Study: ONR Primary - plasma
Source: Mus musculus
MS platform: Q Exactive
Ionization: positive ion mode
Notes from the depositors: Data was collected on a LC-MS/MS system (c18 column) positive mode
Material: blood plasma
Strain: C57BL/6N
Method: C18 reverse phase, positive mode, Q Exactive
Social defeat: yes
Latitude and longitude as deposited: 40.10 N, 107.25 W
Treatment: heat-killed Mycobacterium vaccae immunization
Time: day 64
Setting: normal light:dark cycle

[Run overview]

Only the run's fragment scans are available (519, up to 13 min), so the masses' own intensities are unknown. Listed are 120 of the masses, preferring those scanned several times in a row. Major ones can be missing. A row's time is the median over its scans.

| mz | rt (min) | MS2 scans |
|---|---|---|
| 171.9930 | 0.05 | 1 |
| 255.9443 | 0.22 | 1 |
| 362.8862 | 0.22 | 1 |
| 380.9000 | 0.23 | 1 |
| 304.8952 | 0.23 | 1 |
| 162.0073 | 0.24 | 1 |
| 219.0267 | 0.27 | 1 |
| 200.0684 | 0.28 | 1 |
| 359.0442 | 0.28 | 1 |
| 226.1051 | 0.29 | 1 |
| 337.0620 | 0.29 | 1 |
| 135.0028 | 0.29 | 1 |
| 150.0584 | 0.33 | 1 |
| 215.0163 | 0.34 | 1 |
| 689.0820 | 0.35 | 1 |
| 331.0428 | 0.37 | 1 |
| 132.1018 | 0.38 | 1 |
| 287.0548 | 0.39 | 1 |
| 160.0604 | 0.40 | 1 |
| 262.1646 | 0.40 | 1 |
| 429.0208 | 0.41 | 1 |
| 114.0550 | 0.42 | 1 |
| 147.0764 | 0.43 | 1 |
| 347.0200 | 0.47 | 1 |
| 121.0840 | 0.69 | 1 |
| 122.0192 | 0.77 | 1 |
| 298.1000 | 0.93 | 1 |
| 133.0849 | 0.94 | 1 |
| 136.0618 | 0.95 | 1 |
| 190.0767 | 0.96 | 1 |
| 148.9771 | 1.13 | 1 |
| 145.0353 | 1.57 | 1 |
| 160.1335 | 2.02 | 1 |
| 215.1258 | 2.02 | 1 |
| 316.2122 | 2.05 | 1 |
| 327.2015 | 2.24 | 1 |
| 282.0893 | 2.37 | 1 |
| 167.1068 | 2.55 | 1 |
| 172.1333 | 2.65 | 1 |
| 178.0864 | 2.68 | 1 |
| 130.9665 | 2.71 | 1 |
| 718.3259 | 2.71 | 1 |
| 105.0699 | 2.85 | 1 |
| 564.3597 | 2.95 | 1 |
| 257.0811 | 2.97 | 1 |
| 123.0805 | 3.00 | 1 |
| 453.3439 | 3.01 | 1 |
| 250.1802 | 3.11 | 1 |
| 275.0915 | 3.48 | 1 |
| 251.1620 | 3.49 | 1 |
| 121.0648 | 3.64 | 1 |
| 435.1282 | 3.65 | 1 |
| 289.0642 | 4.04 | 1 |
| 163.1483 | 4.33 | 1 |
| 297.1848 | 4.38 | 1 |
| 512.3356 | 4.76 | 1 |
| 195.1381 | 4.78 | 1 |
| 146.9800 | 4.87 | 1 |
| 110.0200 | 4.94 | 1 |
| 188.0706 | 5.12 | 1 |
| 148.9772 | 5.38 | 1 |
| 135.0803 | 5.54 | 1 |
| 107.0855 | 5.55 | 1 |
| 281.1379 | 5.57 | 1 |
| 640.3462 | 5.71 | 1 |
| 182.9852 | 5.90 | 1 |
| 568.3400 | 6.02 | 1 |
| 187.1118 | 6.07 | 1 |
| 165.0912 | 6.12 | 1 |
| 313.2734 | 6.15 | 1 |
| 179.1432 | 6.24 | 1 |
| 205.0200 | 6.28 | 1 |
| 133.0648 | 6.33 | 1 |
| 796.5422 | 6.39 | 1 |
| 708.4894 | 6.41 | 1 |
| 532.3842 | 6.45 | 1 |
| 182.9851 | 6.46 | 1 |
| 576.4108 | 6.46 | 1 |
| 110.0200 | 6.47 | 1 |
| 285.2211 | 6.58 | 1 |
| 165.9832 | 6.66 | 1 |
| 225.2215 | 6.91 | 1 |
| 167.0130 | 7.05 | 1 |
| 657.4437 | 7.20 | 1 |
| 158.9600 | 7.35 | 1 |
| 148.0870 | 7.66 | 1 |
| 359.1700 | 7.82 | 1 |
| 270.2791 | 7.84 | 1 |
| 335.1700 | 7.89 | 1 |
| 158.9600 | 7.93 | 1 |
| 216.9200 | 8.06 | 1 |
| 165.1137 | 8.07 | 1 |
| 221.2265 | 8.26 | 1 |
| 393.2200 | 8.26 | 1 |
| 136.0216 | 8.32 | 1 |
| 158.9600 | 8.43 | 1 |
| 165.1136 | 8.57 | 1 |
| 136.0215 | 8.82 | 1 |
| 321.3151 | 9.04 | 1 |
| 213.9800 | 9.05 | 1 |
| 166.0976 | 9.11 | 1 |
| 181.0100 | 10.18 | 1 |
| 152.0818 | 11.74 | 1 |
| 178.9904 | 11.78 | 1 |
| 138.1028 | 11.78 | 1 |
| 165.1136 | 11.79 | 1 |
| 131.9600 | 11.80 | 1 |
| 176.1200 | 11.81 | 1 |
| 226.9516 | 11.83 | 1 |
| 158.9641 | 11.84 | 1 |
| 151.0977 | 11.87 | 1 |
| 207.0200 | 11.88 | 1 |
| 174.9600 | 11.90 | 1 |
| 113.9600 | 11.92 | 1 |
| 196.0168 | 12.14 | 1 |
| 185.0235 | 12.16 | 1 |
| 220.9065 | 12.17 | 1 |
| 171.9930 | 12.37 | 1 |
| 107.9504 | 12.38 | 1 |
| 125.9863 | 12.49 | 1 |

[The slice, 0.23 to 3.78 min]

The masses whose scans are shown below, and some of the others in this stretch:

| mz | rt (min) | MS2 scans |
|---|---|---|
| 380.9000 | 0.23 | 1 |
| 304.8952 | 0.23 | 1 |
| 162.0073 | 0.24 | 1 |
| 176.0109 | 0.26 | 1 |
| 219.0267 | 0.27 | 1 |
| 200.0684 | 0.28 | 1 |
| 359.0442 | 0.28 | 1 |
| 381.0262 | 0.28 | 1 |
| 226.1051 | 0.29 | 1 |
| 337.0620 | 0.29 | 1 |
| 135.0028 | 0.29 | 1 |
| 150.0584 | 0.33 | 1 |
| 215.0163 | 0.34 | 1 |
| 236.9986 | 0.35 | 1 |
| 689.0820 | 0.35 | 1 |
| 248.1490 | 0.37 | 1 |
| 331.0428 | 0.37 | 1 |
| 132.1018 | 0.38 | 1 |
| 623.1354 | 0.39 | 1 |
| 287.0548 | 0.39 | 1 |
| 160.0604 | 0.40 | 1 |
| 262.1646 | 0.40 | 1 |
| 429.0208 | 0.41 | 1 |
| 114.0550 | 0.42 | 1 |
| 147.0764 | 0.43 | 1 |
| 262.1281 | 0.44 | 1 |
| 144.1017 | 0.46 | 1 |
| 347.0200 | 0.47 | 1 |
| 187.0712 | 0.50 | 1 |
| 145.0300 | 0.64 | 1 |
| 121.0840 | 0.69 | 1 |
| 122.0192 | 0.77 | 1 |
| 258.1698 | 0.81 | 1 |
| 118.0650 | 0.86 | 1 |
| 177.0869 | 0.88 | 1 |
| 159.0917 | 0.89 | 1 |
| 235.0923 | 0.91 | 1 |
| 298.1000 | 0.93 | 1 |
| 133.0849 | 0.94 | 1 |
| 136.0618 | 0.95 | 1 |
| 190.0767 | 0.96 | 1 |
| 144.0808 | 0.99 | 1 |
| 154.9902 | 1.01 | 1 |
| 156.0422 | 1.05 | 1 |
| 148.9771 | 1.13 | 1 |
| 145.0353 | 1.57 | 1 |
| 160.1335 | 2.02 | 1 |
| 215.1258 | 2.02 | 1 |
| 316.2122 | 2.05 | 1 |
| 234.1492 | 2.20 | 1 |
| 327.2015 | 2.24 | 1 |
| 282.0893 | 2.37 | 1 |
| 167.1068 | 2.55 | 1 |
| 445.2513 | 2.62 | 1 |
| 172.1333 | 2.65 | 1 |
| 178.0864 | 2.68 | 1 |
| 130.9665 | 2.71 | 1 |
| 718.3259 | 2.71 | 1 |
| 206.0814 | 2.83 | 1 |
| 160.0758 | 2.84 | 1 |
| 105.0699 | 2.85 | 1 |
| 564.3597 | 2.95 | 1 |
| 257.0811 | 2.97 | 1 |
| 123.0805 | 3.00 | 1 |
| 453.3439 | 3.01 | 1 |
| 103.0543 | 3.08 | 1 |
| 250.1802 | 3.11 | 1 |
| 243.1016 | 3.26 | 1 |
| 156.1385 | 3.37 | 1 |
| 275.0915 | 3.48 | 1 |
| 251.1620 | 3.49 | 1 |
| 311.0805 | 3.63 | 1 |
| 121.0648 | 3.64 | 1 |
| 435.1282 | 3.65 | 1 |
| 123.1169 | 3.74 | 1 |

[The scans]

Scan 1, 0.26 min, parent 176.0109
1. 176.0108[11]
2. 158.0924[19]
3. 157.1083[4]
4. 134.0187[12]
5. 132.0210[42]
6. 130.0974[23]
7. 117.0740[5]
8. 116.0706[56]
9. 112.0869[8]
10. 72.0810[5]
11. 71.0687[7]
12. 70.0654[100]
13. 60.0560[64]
Neutral losses: CO2 to 132.0210. No confident formula. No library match.

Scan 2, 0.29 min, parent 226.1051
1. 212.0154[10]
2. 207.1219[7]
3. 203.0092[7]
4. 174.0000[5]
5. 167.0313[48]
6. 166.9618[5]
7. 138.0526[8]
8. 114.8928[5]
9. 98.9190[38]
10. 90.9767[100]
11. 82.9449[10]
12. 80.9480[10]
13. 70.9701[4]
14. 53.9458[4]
Tentative composition C9H17NNaO4+. Some main peaks are unassigned, so the spectrum may be mixed.

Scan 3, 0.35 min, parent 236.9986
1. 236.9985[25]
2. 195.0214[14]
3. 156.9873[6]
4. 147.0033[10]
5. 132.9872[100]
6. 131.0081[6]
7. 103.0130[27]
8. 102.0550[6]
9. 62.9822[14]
Likely inorganic or metal-containing ion. Estimated probability 0.80.

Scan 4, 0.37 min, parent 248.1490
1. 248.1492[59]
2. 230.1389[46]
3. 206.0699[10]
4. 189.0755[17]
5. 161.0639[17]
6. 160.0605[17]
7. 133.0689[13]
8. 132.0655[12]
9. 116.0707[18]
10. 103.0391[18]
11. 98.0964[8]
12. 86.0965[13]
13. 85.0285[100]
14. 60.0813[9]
Level 3: CAR 4:0;O | C11H21NO5 | [M+H]+. The places of the oxygens and of any double bond are not determined.
Fragment ions:
  m/z 248.1492 C11H22NO5+ (precursor)
  m/z 230.1389 C11H20NO4+ (H2O lost)
  m/z 189.0755 C8H13O5+ (C3H9N lost)
  m/z 160.0605 C6H10NO4+ (C5H12O lost)
  m/z 132.0655 C5H10NO3+
  m/z 116.0707 C5H10NO2+
  m/z 103.0391 C4H7O3+
  m/z 98.0964 C6H12N+
  m/z 86.0965 C5H12N+
  m/z 85.0285 C4H5O2+
  m/z 60.0813 C3H10N+

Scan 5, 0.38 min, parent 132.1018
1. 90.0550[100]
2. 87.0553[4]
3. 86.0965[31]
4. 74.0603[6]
C6H14NO2+; most likely C6H13NO2 as [M+H]+. No structure assigned. Estimated probability 0.98. Class: Carboxylic acids and derivatives.
Fragment ions:
  m/z 90.0550 C3H8NO2+ (C3H6 lost)
  m/z 86.0965 C5H12N+ (CH2O2 lost)
  m/z 74.0603 C3H8NO+ (C3H6O lost)
Structure candidates for C6H13NO2 [M+H]+, most likely first:
  2-(propan-2-ylamino)propanoic acid, CC(C)NC(C)C(=O)O: 5%
  Leucine, CC(C)CC(N)C(=O)O: 5%
  something else: 90%

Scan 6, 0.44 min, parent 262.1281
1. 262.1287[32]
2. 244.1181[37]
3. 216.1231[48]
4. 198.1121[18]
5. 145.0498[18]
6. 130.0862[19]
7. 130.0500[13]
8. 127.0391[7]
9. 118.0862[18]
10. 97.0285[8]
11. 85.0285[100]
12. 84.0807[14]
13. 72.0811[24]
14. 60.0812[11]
acylcarnitine; CAR 4:1;O2; C11H19NO6; [M+H]+.
Fragment ions:
  m/z 262.1287 C11H20NO6+ (precursor)
  m/z 244.1181 C11H18NO5+ (H2O lost)
  m/z 216.1231 C10H18NO4+ (CH2O2 lost)
  m/z 198.1121 C10H16NO3+ (CH2O2 + H2O lost)
  m/z 145.0498 C6H9O4+
  m/z 130.0862 C6H12NO2+
  m/z 130.0500 C5H8NO3+
  m/z 127.0391 C6H7O3+
  m/z 118.0862 C5H12NO2+
  m/z 97.0285 C5H5O2+
  m/z 85.0285 C4H5O2+
  m/z 84.0807 C5H10N+
  m/z 72.0811 C4H10N+
  m/z 60.0812 C3H10N+

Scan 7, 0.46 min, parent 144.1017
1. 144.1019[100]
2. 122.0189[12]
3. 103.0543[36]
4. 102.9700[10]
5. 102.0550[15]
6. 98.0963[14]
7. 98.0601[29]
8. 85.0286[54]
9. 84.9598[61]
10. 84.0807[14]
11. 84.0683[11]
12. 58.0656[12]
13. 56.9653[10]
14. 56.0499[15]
Ion formula C7H14NO2+; adduct and structure open. Estimated probability 0.91.
Fragment ions:
  m/z 144.1019 C7H14NO2+ (precursor)
  m/z 102.0550 C4H8NO2+ (C3H6 lost)
  m/z 98.0963 C6H12N+ (CH2O2 lost)
  m/z 98.0601 C5H8NO+ (C2H6O lost)
  m/z 85.0286 C4H5O2+ (C3H9N lost)
  m/z 84.0807 C5H10N+ (C2H4O2 lost)
  m/z 58.0656 C3H8N+ (C4H6O2 lost)
  m/z 56.0499 C3H6N+ (C4H8O2 lost)

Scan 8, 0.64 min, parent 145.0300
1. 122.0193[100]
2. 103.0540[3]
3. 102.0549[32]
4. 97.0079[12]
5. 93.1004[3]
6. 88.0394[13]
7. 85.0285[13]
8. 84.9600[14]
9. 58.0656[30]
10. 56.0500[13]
Low-mass fragments fit 85.0285 C4H5O2+, 56.0500 C3H6N+. No confident formula. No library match.

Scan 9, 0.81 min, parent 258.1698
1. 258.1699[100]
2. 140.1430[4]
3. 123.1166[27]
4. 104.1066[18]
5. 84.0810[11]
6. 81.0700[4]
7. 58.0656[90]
Ion formula C13H24NO4+; adduct and structure open. Estimated probability 1.00.
Fragment ions:
  m/z 258.1699 C13H24NO4+ (precursor)
  m/z 140.1430 C9H18N+
  m/z 123.1166 C9H15+
  m/z 104.1066 C5H14NO+
  m/z 84.0810 C5H10N+
  m/z 81.0700 C6H9+
  m/z 58.0656 C3H8N+

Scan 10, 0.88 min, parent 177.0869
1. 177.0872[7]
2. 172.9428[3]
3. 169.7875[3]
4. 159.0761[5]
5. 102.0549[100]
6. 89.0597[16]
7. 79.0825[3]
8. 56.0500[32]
Likely Ethylenediaminediacetic acid, O=C(O)CNCCNCC(=O)O (C6H12N2O4, [M+H]+). Estimated probability 0.70. Class: Carboxylic acids and derivatives.
Fragment ions:
  m/z 177.0872 C6H13N2O4+ (precursor)
  m/z 159.0761 C6H11N2O3+ (H2O lost)
  m/z 102.0549 C4H8NO2+ (C2H5NO2 lost)
  m/z 89.0597 C4H9O2+ (C2H4N2O2 lost)
  m/z 56.0500 C3H6N+
Structure candidates for C6H12N2O4 [M+H]+, most likely first:
  Ethylenediaminediacetic acid, O=C(O)CNCCNCC(=O)O: 70%
  2-[2-aminoethyl(carboxymethyl)amino]acetic acid, NCCN(CC(=O)O)CC(=O)O: 11%
  something else: 19%

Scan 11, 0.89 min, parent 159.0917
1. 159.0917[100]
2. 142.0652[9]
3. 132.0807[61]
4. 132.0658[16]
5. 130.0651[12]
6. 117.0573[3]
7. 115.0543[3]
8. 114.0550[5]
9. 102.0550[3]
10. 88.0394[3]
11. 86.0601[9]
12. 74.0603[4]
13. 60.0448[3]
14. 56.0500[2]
C10H11N2+; most likely C10H10N2 as [M+H]+. No structure assigned. Estimated probability 0.73.
Fragment ions:
  m/z 159.0917 C10H11N2+ (precursor)
  m/z 142.0652 C10H8N+ (NH3 lost)
  m/z 132.0807 C9H10N+ (HCN lost)
  m/z 130.0651 C9H8N+ (CH3N lost)
  m/z 115.0543 C9H7+ (CH4N2 lost)
Structure candidates for C10H10N2 [M+H]+, most likely first:
  1,2,3,4-tetrahydropyrrolo[2,3-b]indole, c1ccc2c3c([nH]c2c1)NCC3: 6%
  3-(aziridin-2-yl)-1H-indole, c1ccc2c(C3CN3)c[nH]c2c1: 5%
  2-(1H-indol-3-yl)ethanimine, N=CCc1c[nH]c2ccccc12: 4%
  something else: 85%

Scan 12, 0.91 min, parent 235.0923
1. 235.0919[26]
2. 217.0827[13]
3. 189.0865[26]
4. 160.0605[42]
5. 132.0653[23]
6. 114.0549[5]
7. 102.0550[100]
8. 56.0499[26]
Likely Ethylenediaminetriacetic acid, O=C(O)CNCCN(CC(=O)O)CC(=O)O (C8H14N2O6, [M+H]+). Estimated probability 0.71. Class: Carboxylic acids and derivatives.
Fragment ions:
  m/z 235.0919 C8H15N2O6+ (precursor)
  m/z 217.0827 C8H13N2O5+ (H2O lost)
  m/z 189.0865 C7H13N2O4+ (CH2O2 lost)
  m/z 160.0605 C6H10NO4+ (C2H5NO2 lost)
  m/z 132.0653 C5H10NO3+
  m/z 114.0549 C5H8NO2+
  m/z 102.0550 C4H8NO2+
  m/z 56.0499 C3H6N+
Structure candidates for C8H14N2O6 [M+H]+, most likely first:
  Ethylenediaminetriacetic acid, O=C(O)CNCCN(CC(=O)O)CC(=O)O: 71%
  something else: 29%

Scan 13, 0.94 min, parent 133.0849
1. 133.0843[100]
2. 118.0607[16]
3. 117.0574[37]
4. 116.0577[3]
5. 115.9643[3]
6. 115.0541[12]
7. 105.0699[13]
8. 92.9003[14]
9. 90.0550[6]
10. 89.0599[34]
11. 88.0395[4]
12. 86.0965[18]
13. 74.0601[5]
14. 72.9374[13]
Low-mass fragments fit 90.0550 C3H8NO2+, 89.0599 C4H9O2+, 88.0395 C3H6NO2+, 74.0601 C3H8NO+. No confident formula. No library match.

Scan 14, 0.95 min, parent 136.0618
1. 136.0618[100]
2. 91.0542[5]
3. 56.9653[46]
Ion formula C5H6N5+; adduct and structure open. A better scan would help confirm this.

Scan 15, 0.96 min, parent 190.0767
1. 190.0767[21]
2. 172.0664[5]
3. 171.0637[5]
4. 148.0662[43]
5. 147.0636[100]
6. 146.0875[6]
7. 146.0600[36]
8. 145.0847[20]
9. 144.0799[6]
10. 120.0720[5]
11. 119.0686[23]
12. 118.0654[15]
Likely siloxane background ion. Estimated probability 0.95.

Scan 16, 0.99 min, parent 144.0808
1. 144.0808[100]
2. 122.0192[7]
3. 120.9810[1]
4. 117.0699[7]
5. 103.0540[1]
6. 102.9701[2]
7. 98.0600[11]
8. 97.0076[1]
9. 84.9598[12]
Tentative composition C10H10N+. This spectrum alone may not be enough to confirm it.

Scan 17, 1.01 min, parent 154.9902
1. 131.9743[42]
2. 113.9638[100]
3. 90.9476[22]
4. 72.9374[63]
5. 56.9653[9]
Likely inorganic or metal-containing ion. Estimated probability 0.80.

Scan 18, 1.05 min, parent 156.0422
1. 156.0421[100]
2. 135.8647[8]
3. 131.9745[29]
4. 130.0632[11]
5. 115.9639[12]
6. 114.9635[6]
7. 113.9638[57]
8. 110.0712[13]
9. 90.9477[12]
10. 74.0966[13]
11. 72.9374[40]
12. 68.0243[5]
Low-mass fragments fit 68.0243 C2H2N3+. No confident formula. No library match.

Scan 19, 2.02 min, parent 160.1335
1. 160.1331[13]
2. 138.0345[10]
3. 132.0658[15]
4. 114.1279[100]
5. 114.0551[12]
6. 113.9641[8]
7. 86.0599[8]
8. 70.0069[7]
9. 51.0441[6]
Ion formula C8H18NO2+; adduct and structure open. Estimated probability 1.00. Class: Carboxylic acids and derivatives.
Fragment ions:
  m/z 160.1331 C8H18NO2+ (precursor)
  m/z 114.1279 C7H16N+ (CH2O2 lost)
  m/z 86.0599 C4H8NO+ (C4H10O lost)

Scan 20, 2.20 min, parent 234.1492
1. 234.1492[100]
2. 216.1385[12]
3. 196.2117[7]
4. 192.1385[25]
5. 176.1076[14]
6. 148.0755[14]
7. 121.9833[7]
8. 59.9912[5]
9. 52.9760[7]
Ion formula C14H20NO2+; adduct and structure open. Estimated probability 1.00.
Fragment ions:
  m/z 234.1492 C14H20NO2+ (precursor)
  m/z 216.1385 C14H18NO+ (H2O lost)
  m/z 192.1385 C12H18NO+ (C2H2O lost)
  m/z 176.1076 C11H14NO+ (C3H6O lost)
  m/z 148.0755 C9H10NO+ (C5H10O lost)

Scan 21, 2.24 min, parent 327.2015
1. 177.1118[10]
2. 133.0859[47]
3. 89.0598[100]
Best structure, with high confidence: heptaethylene glycol, OCCOCCOCCOCCOCCOCCOCCO (C14H30O8, [M+H]+). Estimated probability 0.97. Class: Organooxygen compounds.
Fragment ions:
  m/z 177.1118 C8H17O4+
  m/z 133.0859 C6H13O3+
  m/z 89.0598 C4H9O2+
Structure candidates for C14H30O8 [M+H]+, most likely first:
  heptaethylene glycol, OCCOCCOCCOCCOCCOCCOCCO: 97%
  something else: 3%

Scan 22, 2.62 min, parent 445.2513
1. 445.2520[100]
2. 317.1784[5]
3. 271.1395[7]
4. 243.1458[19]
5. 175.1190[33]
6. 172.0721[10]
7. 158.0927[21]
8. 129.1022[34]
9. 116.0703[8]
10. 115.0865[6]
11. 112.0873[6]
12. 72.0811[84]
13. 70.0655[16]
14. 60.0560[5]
C17H33N8O6+; most likely C17H32N8O6 as [M+H]+. No structure assigned. Estimated probability 0.94.
Fragment ions:
  m/z 445.2520 C17H33N8O6+ (precursor)
  m/z 271.1395 C11H19N4O4+
  m/z 243.1458 C10H19N4O3+
  m/z 175.1190 C6H15N4O2+
  m/z 172.0721 C6H10N3O3+
  m/z 158.0927 C6H12N3O2+
  m/z 129.1022 C6H13N2O+
  m/z 116.0703 C5H10NO2+
  m/z 115.0865 C5H11N2O+
  m/z 112.0873 C5H10N3+
  m/z 72.0811 C4H10N+
  m/z 70.0655 C4H8N+

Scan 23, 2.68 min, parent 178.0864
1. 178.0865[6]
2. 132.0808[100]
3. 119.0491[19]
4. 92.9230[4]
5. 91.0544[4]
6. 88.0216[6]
C10H12NO2+; most likely C10H11NO2 as [M+H]+. No structure assigned. Estimated probability 0.94.
Fragment ions:
  m/z 178.0865 C10H12NO2+ (precursor)
  m/z 132.0808 C9H10N+ (CH2O2 lost)
  m/z 119.0491 C8H7O+ (C2H5NO lost)
  m/z 91.0544 C7H7+ (C3H5NO2 lost)
Structure candidates for C10H11NO2 [M+H]+, most likely first:
  1,2,3,4-Tetrahydroisoquinoline-3-carboxylic acid, O=C(O)C1Cc2ccccc2CN1: 12%
  O=C(O)C1NCCc2ccccc21: 3%
  something else: 85%

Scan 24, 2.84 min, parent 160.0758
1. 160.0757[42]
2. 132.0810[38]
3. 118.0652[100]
Ion formula C10H10NO+; adduct and structure open. Estimated probability 1.00. Class: Indoles and derivatives. Possibly formed in the source.
Fragment ions:
  m/z 160.0757 C10H10NO+ (precursor)
  m/z 132.0810 C9H10N+ (CO lost)
  m/z 118.0652 C8H8N+ (C2H2O lost)

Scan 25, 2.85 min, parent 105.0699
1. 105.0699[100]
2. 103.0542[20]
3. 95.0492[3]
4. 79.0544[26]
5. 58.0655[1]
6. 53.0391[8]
Ion formula C8H9+; adduct and structure open. Estimated probability 1.00.
Fragment ions:
  m/z 105.0699 C8H9+ (precursor)
  m/z 79.0544 C6H7+ (C2H2 lost)
  m/z 53.0391 C4H5+ (C4H4 lost)

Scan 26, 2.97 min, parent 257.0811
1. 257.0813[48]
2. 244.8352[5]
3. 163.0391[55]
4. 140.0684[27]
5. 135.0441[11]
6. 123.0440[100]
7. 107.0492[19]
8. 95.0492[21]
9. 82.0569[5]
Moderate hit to Dihydrodaidzein, O=C1c2ccc(O)cc2OCC1c1ccc(O)cc1; C15H12O4 as [M+H]+. The formula is firmer than the structure. Compound class: Phenylpropanoids and polyketides / Isoflavonoids.
Fragment ions:
  m/z 257.0813 C15H13O4+ (precursor)
  m/z 163.0391 C9H7O3+ (C6H6O lost)
  m/z 135.0441 C8H7O2+
  m/z 123.0440 C7H7O2+
  m/z 107.0492 C7H7O+
  m/z 95.0492 C6H7O+

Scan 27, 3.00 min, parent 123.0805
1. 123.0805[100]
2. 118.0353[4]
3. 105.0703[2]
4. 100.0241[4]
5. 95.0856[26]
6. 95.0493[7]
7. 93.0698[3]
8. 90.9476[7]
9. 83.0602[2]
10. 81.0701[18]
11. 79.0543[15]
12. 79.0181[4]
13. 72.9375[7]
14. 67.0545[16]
Ion formula C8H11O+; adduct and structure open. Estimated probability 1.00.
Fragment ions:
  m/z 123.0805 C8H11O+ (precursor)
  m/z 105.0703 C8H9+ (H2O lost)
  m/z 95.0856 C7H11+ (CO lost)
  m/z 95.0493 C6H7O+ (C2H4 lost)
  m/z 93.0698 C7H9+ (CH2O lost)
  m/z 81.0701 C6H9+ (C2H2O lost)
  m/z 79.0543 C6H7+ (C2H4O lost)
  m/z 79.0181 C5H3O+ (C3H8 lost)
  m/z 67.0545 C5H7+ (C3H4O lost)

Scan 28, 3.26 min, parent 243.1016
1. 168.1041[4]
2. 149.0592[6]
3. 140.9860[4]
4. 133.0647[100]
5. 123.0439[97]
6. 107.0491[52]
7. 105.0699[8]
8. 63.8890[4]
Putatively Equol (C15H14O3, [M+H]+): Oc1ccc(C2COc3cc(O)ccc3C2)cc1.
Fragment ions:
  m/z 149.0592 C9H9O2+ (C6H6O lost)
  m/z 133.0647 C9H9O+
  m/z 123.0439 C7H7O2+
  m/z 107.0491 C7H7O+ hydroxybenzyl
  m/z 105.0699 C8H9+

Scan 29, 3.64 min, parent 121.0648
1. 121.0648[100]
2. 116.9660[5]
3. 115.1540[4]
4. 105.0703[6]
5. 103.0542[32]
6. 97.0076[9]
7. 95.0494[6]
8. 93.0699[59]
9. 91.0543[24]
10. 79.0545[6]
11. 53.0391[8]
Ion formula C8H9O+; adduct and structure open. Estimated probability 1.00. Class: Benzene and substituted derivatives.
Fragment ions:
  m/z 121.0648 C8H9O+ (precursor)
  m/z 103.0542 C8H7+ (H2O lost)
  m/z 95.0494 C6H7O+ (C2H2 lost)
  m/z 93.0699 C7H9+ (CO lost)
  m/z 91.0543 C7H7+ (CH2O lost)
  m/z 79.0545 C6H7+ (C2H2O lost)
  m/z 53.0391 C4H5+ (C4H4O lost)

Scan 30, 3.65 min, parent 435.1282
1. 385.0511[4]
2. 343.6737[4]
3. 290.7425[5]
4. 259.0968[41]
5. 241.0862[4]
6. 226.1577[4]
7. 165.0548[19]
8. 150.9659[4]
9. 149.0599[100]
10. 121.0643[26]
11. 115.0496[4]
C21H23O10+; most likely C21H22O10 as [M+H]+. No structure assigned. Estimated probability 0.95.
Fragment ions:
  m/z 259.0968 C15H15O4+
  m/z 241.0862 C15H13O3+
  m/z 165.0548 C9H9O3+
  m/z 149.0599 C9H9O2+
  m/z 121.0643 C8H9O+
Structure candidates for C21H22O10 [M+H]+, most likely first:
  CC(C(=O)c1ccc(OC2OC(C(=O)O)C(O)C(O)C2O)cc1O)c1ccc(O)cc1: 23%
  something else: 77%

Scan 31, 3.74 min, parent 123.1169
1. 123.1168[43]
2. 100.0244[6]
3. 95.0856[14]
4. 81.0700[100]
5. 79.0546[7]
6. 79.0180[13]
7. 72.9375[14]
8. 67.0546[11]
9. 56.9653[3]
Ion formula C9H15+; adduct and structure open. Estimated probability 1.00.
Fragment ions:
  m/z 123.1168 C9H15+ (precursor)
  m/z 95.0856 C7H11+ (C2H4 lost)
  m/z 81.0700 C6H9+ (C3H6 lost)
  m/z 79.0546 C6H7+ (C3H8 lost)
  m/z 67.0546 C5H7+ (C4H8 lost)

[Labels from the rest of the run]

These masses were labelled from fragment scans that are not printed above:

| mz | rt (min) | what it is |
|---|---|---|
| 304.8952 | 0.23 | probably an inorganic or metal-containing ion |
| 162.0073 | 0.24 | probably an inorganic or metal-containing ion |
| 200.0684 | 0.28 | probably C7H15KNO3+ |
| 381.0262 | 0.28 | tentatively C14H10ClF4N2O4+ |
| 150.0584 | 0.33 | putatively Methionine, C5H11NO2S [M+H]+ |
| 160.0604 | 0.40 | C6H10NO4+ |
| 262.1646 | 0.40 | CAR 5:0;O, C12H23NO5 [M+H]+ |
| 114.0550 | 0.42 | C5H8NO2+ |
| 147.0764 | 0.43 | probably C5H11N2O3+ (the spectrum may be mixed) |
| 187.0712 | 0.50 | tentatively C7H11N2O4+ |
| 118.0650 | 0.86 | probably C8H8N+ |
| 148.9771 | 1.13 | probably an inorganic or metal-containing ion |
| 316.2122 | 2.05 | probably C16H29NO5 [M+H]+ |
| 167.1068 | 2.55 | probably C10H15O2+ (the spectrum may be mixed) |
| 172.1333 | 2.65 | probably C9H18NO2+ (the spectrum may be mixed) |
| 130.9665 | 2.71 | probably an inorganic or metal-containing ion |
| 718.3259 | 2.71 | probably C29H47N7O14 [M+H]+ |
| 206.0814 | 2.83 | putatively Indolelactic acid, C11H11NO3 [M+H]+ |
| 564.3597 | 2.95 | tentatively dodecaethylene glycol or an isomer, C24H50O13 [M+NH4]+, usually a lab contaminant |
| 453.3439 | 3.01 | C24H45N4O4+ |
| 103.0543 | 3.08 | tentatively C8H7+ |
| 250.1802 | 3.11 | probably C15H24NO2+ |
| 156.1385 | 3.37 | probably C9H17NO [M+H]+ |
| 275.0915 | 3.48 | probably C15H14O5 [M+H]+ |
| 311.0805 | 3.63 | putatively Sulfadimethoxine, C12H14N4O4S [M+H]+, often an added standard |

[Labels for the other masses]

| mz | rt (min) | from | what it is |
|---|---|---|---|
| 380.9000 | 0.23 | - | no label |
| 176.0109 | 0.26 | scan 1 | no label |
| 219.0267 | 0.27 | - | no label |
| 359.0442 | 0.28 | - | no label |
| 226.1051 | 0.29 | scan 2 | tentatively C9H17NNaO4+ (the spectrum may be mixed) |
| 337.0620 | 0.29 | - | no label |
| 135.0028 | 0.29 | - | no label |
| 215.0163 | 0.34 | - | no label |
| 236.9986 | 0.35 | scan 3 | probably an inorganic or metal-containing ion |
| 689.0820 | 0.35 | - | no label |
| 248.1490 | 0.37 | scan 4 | CAR 4:0;O, C11H21NO5 [M+H]+ |
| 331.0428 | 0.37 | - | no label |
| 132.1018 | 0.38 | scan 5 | probably C6H13NO2 [M+H]+ |
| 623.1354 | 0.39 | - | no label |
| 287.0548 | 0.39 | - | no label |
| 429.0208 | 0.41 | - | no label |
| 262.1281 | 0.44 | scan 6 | CAR 4:1;O2, C11H19NO6 [M+H]+ |
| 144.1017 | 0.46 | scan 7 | C7H14NO2+ |
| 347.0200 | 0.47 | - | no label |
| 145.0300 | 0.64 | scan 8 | no label |
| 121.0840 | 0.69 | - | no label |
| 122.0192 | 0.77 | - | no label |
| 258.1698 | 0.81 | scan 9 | C13H24NO4+ |
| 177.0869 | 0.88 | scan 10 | likely Ethylenediaminediacetic acid, C6H12N2O4 [M+H]+ |
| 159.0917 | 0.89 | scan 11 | probably C10H10N2 [M+H]+ |
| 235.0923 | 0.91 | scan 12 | likely Ethylenediaminetriacetic acid, C8H14N2O6 [M+H]+ |
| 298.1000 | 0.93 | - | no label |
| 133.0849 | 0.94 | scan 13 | no label |
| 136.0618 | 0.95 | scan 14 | probably C5H6N5+ |
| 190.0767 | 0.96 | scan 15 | probably a siloxane background ion |
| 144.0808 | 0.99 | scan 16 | tentatively C10H10N+ |
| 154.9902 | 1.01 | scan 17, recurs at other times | probably an inorganic or metal-containing ion (perhaps background, or a peak's tail) |
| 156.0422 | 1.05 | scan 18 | no label |
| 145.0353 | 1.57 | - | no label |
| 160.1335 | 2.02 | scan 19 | C8H18NO2+ |
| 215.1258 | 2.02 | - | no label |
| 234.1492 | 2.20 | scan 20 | C14H20NO2+ |
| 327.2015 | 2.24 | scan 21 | heptaethylene glycol, C14H30O8 [M+H]+, usually a lab contaminant |
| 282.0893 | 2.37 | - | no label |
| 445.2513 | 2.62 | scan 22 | probably C17H32N8O6 [M+H]+ |
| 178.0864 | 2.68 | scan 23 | probably C10H11NO2 [M+H]+ |
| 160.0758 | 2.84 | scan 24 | C10H10NO+ |
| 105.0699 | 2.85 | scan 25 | C8H9+ |
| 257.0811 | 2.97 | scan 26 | tentatively Dihydrodaidzein or an isomer, C15H12O4 [M+H]+ |
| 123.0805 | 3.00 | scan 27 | C8H11O+ |
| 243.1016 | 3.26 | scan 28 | putatively Equol, C15H14O3 [M+H]+ |
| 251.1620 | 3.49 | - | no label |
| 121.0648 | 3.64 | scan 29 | C8H9O+ |
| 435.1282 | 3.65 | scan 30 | probably C21H22O10 [M+H]+ |
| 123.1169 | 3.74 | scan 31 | C9H15+ |